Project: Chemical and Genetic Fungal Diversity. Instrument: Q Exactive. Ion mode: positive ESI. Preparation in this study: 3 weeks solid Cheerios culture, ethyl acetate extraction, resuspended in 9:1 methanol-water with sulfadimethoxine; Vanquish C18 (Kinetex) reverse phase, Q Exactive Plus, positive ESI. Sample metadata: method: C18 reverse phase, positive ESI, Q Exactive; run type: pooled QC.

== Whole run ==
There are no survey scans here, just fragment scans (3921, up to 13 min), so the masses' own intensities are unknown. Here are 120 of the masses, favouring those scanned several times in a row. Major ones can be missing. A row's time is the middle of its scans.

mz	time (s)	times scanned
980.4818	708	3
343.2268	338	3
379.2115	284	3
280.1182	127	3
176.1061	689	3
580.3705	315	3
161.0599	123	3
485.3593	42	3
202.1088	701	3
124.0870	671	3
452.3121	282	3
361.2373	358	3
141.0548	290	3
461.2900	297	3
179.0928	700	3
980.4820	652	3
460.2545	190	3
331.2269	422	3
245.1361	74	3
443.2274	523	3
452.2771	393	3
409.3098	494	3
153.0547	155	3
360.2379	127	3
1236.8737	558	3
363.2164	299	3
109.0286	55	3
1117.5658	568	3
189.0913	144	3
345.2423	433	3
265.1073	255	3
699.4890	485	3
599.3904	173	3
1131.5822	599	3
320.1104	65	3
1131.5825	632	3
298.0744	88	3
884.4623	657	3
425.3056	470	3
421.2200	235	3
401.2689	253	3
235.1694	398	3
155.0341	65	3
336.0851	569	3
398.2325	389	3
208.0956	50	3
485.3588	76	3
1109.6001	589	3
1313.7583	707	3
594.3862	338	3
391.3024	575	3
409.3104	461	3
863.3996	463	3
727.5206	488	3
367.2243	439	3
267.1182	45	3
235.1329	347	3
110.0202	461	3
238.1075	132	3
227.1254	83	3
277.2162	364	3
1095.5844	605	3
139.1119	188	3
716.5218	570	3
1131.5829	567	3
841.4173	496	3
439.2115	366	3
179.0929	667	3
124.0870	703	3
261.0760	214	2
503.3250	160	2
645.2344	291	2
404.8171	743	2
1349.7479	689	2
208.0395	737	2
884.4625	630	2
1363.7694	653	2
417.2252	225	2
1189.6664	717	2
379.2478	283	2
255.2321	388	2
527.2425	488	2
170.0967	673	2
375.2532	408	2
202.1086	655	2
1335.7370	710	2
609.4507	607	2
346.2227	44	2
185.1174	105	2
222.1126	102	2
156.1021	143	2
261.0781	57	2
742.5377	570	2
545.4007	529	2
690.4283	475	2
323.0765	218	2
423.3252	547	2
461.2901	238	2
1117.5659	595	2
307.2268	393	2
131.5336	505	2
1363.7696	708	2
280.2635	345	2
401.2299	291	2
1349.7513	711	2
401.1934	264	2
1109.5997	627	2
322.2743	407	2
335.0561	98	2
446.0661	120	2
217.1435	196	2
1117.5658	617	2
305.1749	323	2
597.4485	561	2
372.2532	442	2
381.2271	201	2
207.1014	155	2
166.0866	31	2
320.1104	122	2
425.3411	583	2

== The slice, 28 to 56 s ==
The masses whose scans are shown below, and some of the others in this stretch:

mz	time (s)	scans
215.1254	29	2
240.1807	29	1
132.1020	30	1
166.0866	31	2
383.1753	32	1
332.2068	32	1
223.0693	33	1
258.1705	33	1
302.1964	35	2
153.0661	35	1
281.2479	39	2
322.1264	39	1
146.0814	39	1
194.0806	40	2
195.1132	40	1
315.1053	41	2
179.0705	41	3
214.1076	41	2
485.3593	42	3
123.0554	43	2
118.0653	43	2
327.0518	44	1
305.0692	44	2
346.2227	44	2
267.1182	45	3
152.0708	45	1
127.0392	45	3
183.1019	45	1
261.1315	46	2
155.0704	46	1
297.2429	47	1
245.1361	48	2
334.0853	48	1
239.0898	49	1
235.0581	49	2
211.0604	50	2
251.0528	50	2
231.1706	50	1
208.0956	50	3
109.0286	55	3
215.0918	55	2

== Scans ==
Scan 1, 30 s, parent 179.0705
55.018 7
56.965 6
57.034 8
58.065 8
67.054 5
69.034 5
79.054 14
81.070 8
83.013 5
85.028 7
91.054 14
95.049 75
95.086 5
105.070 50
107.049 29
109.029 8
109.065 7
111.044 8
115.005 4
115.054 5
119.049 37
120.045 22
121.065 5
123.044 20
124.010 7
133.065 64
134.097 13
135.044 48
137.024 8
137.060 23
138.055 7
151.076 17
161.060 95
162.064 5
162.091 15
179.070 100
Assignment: Likely formula C10H10O3 ([M+H]+, ion C10H11O3+).
Peak assignments:
179.070 C10H11O3+ (precursor)
161.060 C10H9O2+
151.076 C9H11O2+
137.060 C8H9O2+
137.024 C7H5O3+
135.044 C8H7O2+
133.065 C9H9O+
123.044 C7H7O2+
121.065 C8H9O+
119.049 C8H7O+
115.054 C9H7+
111.044 C6H7O2+
109.065 C7H9O+
109.029 C6H5O2+
107.049 C7H7O+
105.070 C8H9+
95.086 C7H11+
95.049 C6H7O+
91.054 C7H7+
85.028 C4H5O2+
83.013 C4H3O2+
81.070 C6H9+
79.054 C6H7+
69.034 C4H5O+
67.054 C5H7+
57.034 C3H5O+
55.018 C3H3O+

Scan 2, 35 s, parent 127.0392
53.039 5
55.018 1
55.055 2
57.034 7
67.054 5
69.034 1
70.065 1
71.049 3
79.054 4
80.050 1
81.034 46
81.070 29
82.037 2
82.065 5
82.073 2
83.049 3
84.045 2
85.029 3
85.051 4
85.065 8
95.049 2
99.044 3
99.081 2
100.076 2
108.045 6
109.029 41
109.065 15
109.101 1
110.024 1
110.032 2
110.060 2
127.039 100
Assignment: The ion is C6H7O3+.
Peak assignments:
127.039 C6H7O3+ (precursor)
109.029 C6H5O2+
99.044 C5H7O2+
85.029 C4H5O2+
83.049 C5H7O+
81.034 C5H5O+
71.049 C4H7O+
57.034 C3H5O+
55.055 C4H7+
53.039 C4H5+

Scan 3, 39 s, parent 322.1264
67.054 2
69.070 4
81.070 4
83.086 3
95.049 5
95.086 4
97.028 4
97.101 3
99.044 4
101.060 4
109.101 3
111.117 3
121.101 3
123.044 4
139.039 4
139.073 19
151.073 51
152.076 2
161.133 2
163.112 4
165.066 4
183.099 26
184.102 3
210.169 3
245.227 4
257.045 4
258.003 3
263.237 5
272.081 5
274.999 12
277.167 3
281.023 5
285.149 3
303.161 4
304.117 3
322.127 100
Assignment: The ion is C14H21NNaO6+. This ion alone may not settle the call.
Peak assignments:
322.127 C14H21NNaO6+ (precursor)
183.099 C8H16NaO3+
163.112 C11H15O+
161.133 C12H17+
151.073 C7H12NaO2+
139.073 C6H12NaO2+
139.039 C7H7O3+
123.044 C7H7O2+
121.101 C9H13+
111.117 C8H15+
109.101 C8H13+
101.060 C5H9O2+
99.044 C5H7O2+
97.101 C7H13+
97.028 C5H5O2+
95.086 C7H11+
95.049 C6H7O+
83.086 C6H11+
81.070 C6H9+
69.070 C5H9+
67.054 C5H7+

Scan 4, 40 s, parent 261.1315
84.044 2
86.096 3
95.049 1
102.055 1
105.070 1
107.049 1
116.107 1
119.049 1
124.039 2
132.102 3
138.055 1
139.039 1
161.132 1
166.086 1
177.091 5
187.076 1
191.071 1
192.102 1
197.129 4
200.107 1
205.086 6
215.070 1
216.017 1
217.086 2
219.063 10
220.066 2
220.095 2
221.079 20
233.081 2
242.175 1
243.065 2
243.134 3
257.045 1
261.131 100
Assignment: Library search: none. Formula: undetermined. Low-mass fragments fit 161.132 C12H17+, 132.102 C6H14NO2+, 124.039 C6H6NO2+, 95.049 C6H7O+, 86.096 C5H12N+, 84.044 C4H6NO+.

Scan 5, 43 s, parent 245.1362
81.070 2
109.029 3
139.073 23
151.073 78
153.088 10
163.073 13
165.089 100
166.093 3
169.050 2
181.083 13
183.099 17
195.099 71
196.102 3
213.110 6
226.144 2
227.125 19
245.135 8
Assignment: Ion formula probably C8H17N6O3+.
Peak assignments:
245.135 C8H17N6O3+ (precursor)
227.125 C8H15N6O2+
213.110 C7H13N6O2+
195.099 C7H11N6O+
183.099 C6H11N6O+
181.083 C6H9N6O+
165.089 C6H9N6+
163.073 C6H7N6+

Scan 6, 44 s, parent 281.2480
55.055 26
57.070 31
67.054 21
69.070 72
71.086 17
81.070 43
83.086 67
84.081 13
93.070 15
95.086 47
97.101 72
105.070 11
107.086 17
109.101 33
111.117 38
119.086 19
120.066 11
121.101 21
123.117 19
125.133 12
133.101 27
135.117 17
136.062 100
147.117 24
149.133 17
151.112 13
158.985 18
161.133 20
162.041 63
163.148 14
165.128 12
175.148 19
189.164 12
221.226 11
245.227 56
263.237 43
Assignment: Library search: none. Formula: undetermined. Losses from the precursor: H2O to 263.237, 2 H2O to 245.227, C2H4O2 to 221.226. Low-mass fragments fit 165.128 C11H17O+, 163.148 C12H19+, 151.112 C10H15O+, 149.133 C11H17+, 135.117 C10H15+, 125.133 C9H17+, 123.117 C9H15+, 121.101 C9H13+, 111.117 C8H15+, 109.101 C8H13+, 107.086 C8H11+, 97.101 C7H13+, 95.086 C7H11+, 93.070 C7H9+, 83.086 C6H11+, 81.070 C6H9+, 71.086 C5H11+, 69.070 C5H9+, 67.054 C5H7+, 57.070 C4H9+, 55.055 C4H7+.

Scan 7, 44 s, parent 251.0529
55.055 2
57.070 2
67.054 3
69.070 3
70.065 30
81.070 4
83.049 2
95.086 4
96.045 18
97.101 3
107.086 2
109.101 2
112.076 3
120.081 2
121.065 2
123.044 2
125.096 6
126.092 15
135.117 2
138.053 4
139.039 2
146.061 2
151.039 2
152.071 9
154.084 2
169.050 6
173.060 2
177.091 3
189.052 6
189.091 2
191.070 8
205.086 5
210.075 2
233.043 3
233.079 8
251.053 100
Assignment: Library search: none. Formula: undetermined. Losses from the precursor: H2O to 233.043. Low-mass fragments fit 169.050 C8H9O4+, 139.039 C7H7O3+, 123.044 C7H7O2+, 121.065 C8H9O+, 96.045 C5H6NO+, 95.086 C7H11+, 83.049 C5H7O+, 81.070 C6H9+, 70.065 C4H8N+, 69.070 C5H9+, 67.054 C5H7+, 57.070 C4H9+, 55.055 C4H7+. Possible markers: 70.065 (proline immonium).

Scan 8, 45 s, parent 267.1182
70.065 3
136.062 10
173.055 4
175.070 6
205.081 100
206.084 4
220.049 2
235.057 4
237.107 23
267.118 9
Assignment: Likely formula C8H16N6O3 ([M+Na]+, ion C8H16N6NaO3+).
Peak assignments:
267.118 C8H16N6NaO3+ (precursor)
237.107 C7H14N6NaO2+
205.081 C6H10N6NaO+
136.062 C5H6N5+
Possible structures for C8H16N6O3 [M+Na]+ (probability):
COCN(COC)c1nc(N)nc(NCO)n1 (0.47)
COCNc1nc(NCO)nc(NCOC)n1 (0.10)
COCNc1nc(N)nc(N(CO)COC)n1 (0.05)
not listed (0.38)

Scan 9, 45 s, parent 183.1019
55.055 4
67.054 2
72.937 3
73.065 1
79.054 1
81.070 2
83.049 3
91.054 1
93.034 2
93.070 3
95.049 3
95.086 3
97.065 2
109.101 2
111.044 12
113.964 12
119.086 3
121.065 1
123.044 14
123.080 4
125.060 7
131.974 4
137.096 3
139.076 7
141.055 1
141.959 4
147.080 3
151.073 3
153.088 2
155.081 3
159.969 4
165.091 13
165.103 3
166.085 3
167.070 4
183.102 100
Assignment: Likely formula C10H14O3 ([M+H]+, ion C10H15O3+).
Peak assignments:
183.102 C10H15O3+ (precursor)
167.070 C9H11O3+
165.091 C10H13O2+
147.080 C10H11O+
141.055 C7H9O3+
139.076 C8H11O2+
137.096 C9H13O+
125.060 C7H9O2+
123.080 C8H11O+
123.044 C7H7O2+
121.065 C8H9O+
119.086 C9H11+
111.044 C6H7O2+
109.101 C8H13+
97.065 C6H9O+
95.086 C7H11+
95.049 C6H7O+
93.070 C7H9+
93.034 C6H5O+
91.054 C7H7+
83.049 C5H7O+
81.070 C6H9+
79.054 C6H7+
73.065 C4H9O+
67.054 C5H7+
55.055 C4H7+

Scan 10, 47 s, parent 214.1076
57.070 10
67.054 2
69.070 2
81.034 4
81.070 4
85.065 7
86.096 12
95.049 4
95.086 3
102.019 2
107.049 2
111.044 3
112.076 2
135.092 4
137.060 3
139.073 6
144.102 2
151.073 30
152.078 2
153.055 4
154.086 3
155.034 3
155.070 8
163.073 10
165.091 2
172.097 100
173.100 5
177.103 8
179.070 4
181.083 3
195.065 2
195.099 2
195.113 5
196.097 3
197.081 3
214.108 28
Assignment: Likely formula C10H15NO4 ([M+H]+, ion C10H16NO4+).
Peak assignments:
214.108 C10H16NO4+ (precursor)
172.097 C8H14NO3+
155.070 C8H11O3+
86.096 C5H12N+
85.065 C5H9O+
81.034 C5H5O+
57.070 C4H9+

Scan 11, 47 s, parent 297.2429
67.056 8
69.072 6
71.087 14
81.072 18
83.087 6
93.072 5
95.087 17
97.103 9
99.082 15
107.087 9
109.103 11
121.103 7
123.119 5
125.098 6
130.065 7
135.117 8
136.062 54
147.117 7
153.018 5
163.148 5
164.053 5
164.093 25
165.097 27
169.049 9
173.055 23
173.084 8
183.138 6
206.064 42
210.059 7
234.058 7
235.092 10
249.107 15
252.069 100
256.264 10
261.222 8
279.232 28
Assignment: The ion is C18H33O3+. A better scan would help confirm this. Some main peaks are unassigned, so the spectrum may be mixed.

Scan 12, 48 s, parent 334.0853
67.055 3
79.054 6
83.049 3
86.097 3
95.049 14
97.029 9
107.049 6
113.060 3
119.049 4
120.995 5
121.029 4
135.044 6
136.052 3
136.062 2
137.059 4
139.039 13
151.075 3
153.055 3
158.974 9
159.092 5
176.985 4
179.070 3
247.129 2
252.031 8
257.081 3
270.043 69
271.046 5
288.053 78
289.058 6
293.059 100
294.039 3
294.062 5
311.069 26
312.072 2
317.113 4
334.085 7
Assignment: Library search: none. Formula: undetermined. Low-mass fragments fit 159.092 C10H11N2+, 139.039 C7H7O3+, 107.049 C7H7O+, 97.029 C5H5O2+, 95.049 C6H7O+, 79.054 C6H7+.

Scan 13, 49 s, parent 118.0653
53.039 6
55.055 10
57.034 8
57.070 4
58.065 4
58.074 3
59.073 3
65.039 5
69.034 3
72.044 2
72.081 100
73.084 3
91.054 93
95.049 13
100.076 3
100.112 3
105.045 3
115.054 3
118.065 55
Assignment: Ion formula probably C8H8N+.

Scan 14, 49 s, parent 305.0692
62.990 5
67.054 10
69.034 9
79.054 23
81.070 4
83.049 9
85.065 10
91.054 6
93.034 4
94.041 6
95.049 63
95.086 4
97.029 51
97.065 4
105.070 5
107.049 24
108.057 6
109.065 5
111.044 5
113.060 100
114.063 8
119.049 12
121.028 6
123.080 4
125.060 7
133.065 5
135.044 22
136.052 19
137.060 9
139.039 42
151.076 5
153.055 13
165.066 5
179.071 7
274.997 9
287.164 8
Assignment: Likely formula C12H16O7S ([M+H]+, ion C12H17O7S+). This ion alone may not settle the call.
Peak assignments:
179.071 C10H11O3+
153.055 C8H9O3+
151.076 C9H11O2+
139.039 C7H7O3+
137.060 C8H9O2+
136.052 C8H8O2+•
135.044 C8H7O2+
133.065 C9H9O+
125.060 C7H9O2+
121.028 C7H5O2+
119.049 C8H7O+
113.060 C6H9O2+
111.044 C6H7O2+
109.065 C7H9O+
107.049 C7H7O+
105.070 C8H9+
97.029 C5H5O2+
95.086 C7H11+
95.049 C6H7O+
93.034 C6H5O+
91.054 C7H7+
85.065 C5H9O+
83.049 C5H7O+
81.070 C6H9+
79.054 C6H7+
69.034 C4H5O+
67.054 C5H7+
62.990 CH3OS+

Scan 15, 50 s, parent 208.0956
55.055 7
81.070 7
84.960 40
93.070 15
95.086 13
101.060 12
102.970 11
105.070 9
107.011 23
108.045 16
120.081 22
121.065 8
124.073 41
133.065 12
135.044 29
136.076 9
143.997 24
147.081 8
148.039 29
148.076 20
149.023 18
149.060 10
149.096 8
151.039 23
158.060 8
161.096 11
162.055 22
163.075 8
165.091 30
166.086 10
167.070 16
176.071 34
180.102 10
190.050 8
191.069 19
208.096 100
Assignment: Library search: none. Formula: undetermined. Losses from the precursor: NH3 to 191.069, C2H2O to 166.086, C2H6O to 162.055, C2H5NO2 to 133.065. Low-mass fragments fit 149.096 C10H13O+, 136.076 C8H10NO+, 121.065 C8H9O+, 120.081 C8H10N+, 108.045 C6H6NO+, 105.070 C8H9+, 101.060 C5H9O2+, 95.086 C7H11+, 93.070 C7H9+, 81.070 C6H9+, 55.055 C4H7+. Possible markers: 136.076 (tyrosine immonium), 120.081 (phenylalanine immonium).

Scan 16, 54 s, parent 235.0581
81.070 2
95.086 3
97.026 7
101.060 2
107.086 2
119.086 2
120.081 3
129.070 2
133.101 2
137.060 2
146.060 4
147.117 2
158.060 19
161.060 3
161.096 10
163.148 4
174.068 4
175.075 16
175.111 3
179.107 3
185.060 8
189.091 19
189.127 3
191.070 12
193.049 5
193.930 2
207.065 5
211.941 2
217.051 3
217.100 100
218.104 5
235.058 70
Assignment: Ion formula probably C10H12NaO5+. This ion alone may not settle the call.

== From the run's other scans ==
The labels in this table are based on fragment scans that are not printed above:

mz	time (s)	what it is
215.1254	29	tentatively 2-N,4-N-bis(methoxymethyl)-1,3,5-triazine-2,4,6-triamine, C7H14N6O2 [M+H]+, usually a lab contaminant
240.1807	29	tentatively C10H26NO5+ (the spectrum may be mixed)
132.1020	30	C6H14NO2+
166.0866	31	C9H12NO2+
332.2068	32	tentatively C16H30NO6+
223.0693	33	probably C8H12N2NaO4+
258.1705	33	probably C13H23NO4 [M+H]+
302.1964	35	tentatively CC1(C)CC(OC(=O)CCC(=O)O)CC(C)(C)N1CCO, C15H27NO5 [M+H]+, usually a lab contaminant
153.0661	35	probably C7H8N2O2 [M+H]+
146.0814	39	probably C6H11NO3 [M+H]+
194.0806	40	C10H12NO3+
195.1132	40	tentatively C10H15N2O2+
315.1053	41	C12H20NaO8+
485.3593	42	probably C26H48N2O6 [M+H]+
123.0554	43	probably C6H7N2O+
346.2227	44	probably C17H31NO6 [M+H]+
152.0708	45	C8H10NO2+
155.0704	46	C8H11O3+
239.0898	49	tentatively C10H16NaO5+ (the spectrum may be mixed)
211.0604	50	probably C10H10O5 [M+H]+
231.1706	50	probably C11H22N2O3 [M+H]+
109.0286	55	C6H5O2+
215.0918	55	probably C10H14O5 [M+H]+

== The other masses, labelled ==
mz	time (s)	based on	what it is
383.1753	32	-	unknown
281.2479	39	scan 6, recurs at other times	unknown (perhaps background, or a peak's tail)
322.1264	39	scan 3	probably C14H21NNaO6+
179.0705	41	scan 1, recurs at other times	probably C10H10O3 [M+H]+ (perhaps background, or a peak's tail)
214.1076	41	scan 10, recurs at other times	probably C10H15NO4 [M+H]+ (perhaps background, or a peak's tail)
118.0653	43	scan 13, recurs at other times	tentatively C8H8N+ (perhaps background, or a peak's tail)
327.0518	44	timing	probably [M+Na]+ of the molecule that gives 305.0692 (C12H16O7S)
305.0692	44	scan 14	probably C12H16O7S [M+H]+
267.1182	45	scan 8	probably C8H16N6O3 [M+Na]+
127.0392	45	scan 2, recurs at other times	C6H7O3+ (perhaps background, or a peak's tail)
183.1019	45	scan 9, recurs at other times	probably C10H14O3 [M+H]+ (perhaps background, or a peak's tail)
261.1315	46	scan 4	unknown
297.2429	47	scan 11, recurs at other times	probably C18H33O3+ (the spectrum may be mixed) (perhaps background, or a peak's tail)
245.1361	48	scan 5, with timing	probably [M+H]+ of the molecule that gives 267.1182 (C8H16N6O3)
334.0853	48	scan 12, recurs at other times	unknown (perhaps background, or a peak's tail)
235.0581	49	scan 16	tentatively C10H12NaO5+
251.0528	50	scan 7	unknown
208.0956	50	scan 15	unknown

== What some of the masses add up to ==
- At 44 s, 2 masses probably come from one molecule, C12H16O7S: 305.0692 [M+H]+ and 327.0518 [M+Na]+.
- At 45 s, 2 masses probably come from one molecule, C8H16N6O3: 267.1182 [M+Na]+ and 245.1361 [M+H]+.